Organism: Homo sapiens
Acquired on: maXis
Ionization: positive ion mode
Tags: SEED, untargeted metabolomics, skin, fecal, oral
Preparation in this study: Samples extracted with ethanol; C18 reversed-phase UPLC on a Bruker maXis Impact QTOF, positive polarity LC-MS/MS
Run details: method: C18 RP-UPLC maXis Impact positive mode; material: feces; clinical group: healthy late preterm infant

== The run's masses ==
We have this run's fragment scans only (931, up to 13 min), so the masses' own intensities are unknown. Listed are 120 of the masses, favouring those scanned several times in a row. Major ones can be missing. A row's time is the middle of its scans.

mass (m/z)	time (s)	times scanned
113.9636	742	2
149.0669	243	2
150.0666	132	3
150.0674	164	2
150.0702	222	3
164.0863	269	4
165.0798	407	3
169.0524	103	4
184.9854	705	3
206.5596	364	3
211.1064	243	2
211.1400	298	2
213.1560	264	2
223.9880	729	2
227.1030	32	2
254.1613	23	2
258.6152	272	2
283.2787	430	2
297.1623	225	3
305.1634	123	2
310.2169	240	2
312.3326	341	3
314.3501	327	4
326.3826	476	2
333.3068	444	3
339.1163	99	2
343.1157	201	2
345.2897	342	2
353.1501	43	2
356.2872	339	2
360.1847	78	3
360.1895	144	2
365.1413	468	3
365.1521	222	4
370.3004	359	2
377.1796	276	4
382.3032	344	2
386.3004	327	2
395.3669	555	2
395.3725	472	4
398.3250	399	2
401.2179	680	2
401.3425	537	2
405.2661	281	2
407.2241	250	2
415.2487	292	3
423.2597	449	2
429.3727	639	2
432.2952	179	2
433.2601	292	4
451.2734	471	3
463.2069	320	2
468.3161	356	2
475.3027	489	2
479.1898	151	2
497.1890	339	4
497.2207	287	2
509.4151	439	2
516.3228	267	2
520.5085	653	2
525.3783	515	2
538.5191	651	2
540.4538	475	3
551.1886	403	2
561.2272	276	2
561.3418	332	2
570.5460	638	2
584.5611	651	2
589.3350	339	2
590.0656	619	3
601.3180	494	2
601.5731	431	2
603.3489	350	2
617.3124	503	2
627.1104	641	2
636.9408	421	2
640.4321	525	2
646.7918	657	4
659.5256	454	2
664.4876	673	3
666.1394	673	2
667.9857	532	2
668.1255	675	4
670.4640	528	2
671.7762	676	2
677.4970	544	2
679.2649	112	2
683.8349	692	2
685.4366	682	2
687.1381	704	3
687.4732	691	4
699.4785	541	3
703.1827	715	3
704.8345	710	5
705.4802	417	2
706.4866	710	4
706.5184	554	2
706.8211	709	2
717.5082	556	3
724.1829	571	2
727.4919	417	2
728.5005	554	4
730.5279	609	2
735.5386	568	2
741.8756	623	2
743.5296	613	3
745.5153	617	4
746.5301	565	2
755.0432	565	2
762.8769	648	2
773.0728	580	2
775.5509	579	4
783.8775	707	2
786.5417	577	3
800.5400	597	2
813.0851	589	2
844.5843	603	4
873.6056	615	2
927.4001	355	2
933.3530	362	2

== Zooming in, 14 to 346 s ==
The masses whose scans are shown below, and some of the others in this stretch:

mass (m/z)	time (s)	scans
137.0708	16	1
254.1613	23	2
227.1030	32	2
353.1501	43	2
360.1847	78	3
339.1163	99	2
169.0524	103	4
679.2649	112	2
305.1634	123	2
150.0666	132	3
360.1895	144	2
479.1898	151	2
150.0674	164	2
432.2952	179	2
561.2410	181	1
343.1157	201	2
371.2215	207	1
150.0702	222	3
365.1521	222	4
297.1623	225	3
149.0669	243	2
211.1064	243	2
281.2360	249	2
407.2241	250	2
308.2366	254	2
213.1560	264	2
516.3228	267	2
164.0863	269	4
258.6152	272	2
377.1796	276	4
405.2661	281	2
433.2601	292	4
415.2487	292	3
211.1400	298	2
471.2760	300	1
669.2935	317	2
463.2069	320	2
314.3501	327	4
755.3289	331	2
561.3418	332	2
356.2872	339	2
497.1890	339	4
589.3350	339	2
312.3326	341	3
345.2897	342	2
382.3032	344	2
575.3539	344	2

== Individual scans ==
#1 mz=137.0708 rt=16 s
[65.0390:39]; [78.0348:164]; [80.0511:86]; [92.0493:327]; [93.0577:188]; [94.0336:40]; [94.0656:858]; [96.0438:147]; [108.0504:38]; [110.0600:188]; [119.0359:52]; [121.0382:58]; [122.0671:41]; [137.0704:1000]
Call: C7H9N2O, seen as [M]+. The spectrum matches 1-Methylnicotinamide, C[n+]1cccc(C(N)=O)c1 (MSI level 2). A positional isomer or stereoisomer could give the same spectrum. Compound class: Organoheterocyclic compounds / Pyridines and derivatives.
Fragment ions: 65.0390 = C5H5+ (loss of C2H4N2O); 78.0348 = C5H4N+ (loss of C2H5NO); 80.0511 = C5H6N+ (loss of C2H3NO); 92.0493 = C6H6N+ (loss of CH3NO); 94.0656 = C6H8N+ (loss of HNCO); 96.0438 = C5H6NO+ (loss of C2H3N); 110.0600 = C6H8NO+ (loss of HCN); 137.0704 = C7H9N2O+ precursor

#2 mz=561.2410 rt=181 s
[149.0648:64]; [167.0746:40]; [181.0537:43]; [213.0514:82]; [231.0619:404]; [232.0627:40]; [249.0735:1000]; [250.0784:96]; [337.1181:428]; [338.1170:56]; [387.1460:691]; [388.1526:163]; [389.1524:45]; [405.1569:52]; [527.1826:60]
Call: Formula only (level 4): C32H33FN2O6, [M+H]+.

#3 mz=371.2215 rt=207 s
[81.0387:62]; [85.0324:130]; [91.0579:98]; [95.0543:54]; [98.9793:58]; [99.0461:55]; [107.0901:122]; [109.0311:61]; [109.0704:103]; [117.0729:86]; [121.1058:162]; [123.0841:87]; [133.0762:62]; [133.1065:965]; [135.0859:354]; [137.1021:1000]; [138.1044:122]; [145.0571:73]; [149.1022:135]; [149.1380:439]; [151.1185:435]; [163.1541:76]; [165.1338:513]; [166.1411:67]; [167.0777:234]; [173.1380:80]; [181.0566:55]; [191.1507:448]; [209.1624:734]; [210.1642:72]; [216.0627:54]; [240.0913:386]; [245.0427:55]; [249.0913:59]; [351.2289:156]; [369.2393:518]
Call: Small ions: 163.1541 C6H19N4O+, 149.1380 C5H17N4O+. No confident formula. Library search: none.

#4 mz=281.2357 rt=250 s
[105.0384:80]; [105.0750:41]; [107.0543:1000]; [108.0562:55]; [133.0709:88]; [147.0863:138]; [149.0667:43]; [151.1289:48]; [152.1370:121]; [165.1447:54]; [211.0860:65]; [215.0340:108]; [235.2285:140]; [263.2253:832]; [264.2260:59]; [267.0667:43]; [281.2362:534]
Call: Neutral losses: H2O to 263.2253, CH2O2 to 235.2285. No confident formula. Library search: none.

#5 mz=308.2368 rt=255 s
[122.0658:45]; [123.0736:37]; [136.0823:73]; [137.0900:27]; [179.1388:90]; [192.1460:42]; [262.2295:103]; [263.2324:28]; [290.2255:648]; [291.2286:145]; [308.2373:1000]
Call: Neutral losses: H2O to 290.2255, CH2O2 to 262.2295. Tentative formulas, best first: C17H30N3O2+, score 0.15. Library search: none.

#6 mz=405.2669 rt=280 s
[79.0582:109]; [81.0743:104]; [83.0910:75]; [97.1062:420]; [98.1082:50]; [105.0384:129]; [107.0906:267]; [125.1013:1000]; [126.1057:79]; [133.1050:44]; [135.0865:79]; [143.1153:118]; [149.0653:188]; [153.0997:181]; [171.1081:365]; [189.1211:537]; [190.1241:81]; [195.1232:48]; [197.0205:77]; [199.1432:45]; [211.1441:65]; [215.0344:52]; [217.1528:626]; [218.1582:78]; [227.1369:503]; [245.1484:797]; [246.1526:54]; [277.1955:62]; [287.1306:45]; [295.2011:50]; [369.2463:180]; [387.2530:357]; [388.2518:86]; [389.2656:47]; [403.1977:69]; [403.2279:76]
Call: Best ion formula, uncertain: C24H37O5+. This scan alone may not settle the call. Some main peaks are unassigned, so the spectrum may be mixed.

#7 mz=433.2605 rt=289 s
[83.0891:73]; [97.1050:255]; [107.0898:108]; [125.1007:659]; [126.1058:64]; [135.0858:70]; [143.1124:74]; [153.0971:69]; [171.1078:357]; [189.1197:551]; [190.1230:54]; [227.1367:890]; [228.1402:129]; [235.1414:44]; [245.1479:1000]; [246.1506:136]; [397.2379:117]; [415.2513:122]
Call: Neutral losses: H2O to 415.2513, 2 H2O to 397.2379. No confident formula. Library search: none.

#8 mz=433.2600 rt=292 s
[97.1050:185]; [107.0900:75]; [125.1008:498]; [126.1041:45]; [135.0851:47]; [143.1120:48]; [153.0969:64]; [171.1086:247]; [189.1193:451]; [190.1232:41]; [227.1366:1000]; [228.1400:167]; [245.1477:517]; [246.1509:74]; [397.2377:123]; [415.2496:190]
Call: Neutral losses: H2O to 415.2496, 2 H2O to 397.2377. No confident formula. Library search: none.

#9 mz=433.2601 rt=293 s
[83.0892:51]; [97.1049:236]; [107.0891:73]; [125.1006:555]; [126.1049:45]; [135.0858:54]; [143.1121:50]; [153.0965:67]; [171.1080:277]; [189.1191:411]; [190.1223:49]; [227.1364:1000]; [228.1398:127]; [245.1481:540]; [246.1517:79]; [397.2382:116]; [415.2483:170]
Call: Neutral losses: H2O to 415.2483, 2 H2O to 397.2382. No confident formula. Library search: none.

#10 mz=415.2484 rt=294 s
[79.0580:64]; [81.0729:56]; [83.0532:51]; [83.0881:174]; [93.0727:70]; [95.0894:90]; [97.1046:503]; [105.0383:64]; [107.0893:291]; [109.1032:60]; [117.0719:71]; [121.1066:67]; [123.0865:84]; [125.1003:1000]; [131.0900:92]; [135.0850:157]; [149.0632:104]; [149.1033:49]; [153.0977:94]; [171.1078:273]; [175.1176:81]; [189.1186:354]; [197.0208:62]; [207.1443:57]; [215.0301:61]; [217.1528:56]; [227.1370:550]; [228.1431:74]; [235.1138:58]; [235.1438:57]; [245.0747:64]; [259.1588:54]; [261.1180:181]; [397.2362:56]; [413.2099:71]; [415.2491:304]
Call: Best ion formula, uncertain: C23H36NaO5+. Another ion of the same compound would help confirm this. Some main peaks are unassigned, so the spectrum may be mixed.

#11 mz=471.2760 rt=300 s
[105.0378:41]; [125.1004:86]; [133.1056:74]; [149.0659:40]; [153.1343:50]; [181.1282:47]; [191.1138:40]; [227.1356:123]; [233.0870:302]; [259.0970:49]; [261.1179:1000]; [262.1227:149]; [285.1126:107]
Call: Best ion formula, uncertain: C26H40NaO6+. Another ion of the same compound would help confirm this. Some main peaks are unassigned, so the spectrum may be mixed.

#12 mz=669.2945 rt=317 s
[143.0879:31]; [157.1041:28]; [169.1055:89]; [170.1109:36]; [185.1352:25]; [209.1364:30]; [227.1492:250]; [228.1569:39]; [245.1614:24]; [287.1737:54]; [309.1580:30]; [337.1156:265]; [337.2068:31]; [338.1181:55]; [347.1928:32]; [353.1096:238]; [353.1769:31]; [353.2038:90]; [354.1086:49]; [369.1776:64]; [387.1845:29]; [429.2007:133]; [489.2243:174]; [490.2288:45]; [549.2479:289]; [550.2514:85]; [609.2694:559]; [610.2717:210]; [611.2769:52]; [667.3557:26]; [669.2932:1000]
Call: Neutral losses: C2H4O2 to 609.2694, C6H12O6 to 489.2243. No confident formula. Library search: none.

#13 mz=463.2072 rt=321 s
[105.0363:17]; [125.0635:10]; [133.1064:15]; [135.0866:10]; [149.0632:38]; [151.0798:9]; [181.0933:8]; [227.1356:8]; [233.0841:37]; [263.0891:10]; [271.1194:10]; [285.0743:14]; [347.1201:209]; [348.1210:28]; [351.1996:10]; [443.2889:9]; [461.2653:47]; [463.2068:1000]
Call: No confident formula. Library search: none.

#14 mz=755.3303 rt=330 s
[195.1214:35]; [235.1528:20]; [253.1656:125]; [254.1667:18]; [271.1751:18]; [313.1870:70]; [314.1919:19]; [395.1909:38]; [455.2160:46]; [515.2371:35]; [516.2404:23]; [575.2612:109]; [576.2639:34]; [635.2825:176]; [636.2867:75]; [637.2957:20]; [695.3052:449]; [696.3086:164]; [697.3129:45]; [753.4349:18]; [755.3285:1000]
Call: Neutral losses: C2H4O2 to 695.3052, C6H12O6 to 575.2612. No confident formula. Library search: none.

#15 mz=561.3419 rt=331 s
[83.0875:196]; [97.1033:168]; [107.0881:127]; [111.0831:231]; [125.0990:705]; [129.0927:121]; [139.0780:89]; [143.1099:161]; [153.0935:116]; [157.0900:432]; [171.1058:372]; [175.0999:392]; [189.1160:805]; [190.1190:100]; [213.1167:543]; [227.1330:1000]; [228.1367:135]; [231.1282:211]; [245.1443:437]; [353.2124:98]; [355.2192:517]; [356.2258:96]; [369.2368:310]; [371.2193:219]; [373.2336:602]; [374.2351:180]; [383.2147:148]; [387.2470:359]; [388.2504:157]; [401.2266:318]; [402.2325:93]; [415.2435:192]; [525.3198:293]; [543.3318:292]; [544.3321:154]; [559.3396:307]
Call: Neutral losses: H2O to 543.3318, 2 H2O to 525.3198. Small ions: 129.0927 C7H13O2+. No confident formula. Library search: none.

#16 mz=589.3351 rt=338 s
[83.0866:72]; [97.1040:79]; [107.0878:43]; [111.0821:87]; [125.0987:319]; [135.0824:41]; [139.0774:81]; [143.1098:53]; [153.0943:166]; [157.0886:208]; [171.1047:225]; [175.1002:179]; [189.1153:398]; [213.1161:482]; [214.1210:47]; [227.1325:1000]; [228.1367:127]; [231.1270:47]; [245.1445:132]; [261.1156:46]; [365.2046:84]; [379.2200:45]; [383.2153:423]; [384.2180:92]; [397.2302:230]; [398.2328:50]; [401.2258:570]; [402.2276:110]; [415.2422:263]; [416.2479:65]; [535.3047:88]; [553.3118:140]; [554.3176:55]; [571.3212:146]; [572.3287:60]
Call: Neutral losses: H2O to 571.3212, 2 H2O to 553.3118. Small ions: 111.0821 C7H11O+, 83.0866 C6H11+. No confident formula. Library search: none.

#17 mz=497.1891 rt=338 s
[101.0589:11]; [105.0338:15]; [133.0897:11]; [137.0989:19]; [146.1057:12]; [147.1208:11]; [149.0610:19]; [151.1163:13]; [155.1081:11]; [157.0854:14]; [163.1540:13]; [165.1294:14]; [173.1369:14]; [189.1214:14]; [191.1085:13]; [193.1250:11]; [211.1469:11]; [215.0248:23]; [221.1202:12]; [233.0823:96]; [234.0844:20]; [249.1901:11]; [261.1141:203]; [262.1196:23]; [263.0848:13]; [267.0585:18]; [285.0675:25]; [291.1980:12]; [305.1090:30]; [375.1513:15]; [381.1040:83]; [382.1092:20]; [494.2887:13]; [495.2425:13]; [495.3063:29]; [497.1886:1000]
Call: Small ions: 163.1540 C6H19N4O+, 155.1081 C9H15O2+. No confident formula. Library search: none.

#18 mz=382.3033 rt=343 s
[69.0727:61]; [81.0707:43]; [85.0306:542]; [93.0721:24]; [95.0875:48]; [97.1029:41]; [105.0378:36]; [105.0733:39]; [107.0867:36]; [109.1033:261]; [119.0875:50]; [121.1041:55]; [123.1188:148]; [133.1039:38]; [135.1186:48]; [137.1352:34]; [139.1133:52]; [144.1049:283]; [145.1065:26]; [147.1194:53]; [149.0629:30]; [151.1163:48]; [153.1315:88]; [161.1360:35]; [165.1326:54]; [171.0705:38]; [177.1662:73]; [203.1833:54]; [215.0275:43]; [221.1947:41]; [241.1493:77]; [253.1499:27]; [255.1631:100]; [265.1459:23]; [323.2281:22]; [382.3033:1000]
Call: Small ions: 139.1133 C9H15O+, 107.0867 C8H11+, 97.1029 C7H13+, 81.0707 C6H9+. No confident formula. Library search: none.

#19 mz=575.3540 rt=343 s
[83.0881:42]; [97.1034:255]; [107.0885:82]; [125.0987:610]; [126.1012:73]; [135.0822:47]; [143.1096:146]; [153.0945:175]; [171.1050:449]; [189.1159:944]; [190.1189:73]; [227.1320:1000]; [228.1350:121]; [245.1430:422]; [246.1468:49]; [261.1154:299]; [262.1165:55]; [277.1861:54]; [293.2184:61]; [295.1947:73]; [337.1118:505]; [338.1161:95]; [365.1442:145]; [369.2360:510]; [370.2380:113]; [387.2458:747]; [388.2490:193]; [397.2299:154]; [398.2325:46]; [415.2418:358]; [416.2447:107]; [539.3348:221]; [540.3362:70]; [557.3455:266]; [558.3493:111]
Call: Neutral losses: H2O to 557.3455, 2 H2O to 539.3348. Tentative formulas, best first: C28H51N2O10+, score 0.51. If right, neutral C28H50N2O10, [M+H]+. Under C28H51N2O10+: fragment formulas: 557.3455 C28H49N2O9+, 539.3348 C28H47N2O8+, 415.2418 C20H35N2O7+, 387.2458 C19H35N2O6+, 369.2360 C19H33N2O5+, 365.1442 C15H25O10+, 337.1118 C13H21O10+, 135.0822 C9H11O+. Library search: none.

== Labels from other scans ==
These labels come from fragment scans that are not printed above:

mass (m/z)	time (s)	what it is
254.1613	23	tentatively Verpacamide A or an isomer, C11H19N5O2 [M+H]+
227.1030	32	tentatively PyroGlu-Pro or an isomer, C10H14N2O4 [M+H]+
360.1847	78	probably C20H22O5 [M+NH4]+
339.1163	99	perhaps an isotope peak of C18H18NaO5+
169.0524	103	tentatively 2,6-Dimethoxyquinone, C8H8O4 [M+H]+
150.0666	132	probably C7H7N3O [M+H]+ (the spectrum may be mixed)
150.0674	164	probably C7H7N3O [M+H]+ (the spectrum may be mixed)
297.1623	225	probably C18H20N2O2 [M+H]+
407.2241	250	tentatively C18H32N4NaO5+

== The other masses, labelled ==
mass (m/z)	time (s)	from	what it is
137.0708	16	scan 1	putatively 1-Methylnicotinamide, C7H9N2O [M]+
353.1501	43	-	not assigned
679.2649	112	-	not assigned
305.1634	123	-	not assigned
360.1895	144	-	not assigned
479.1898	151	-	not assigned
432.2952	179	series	probably an ethoxylated polymer, one of a series 44.026 Da apart in neutral mass
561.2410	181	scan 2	probably C32H33FN2O6 [M+H]+
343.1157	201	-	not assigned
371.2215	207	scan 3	not assigned
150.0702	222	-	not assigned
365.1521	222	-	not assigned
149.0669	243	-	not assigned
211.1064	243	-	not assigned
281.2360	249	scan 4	not assigned
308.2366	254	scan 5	not assigned
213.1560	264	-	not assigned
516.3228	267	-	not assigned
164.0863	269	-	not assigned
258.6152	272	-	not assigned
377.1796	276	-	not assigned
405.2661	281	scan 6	tentatively C24H37O5+ (the spectrum may be mixed)
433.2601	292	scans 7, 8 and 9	not assigned
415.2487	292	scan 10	tentatively C23H36NaO5+ (the spectrum may be mixed)
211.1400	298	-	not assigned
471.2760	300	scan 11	tentatively C26H40NaO6+ (the spectrum may be mixed)
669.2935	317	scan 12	not assigned
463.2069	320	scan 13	not assigned
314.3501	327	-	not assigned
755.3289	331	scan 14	not assigned
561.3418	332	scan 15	not assigned
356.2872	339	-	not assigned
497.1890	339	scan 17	not assigned
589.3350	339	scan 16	not assigned
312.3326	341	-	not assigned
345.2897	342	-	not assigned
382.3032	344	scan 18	not assigned
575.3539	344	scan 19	not assigned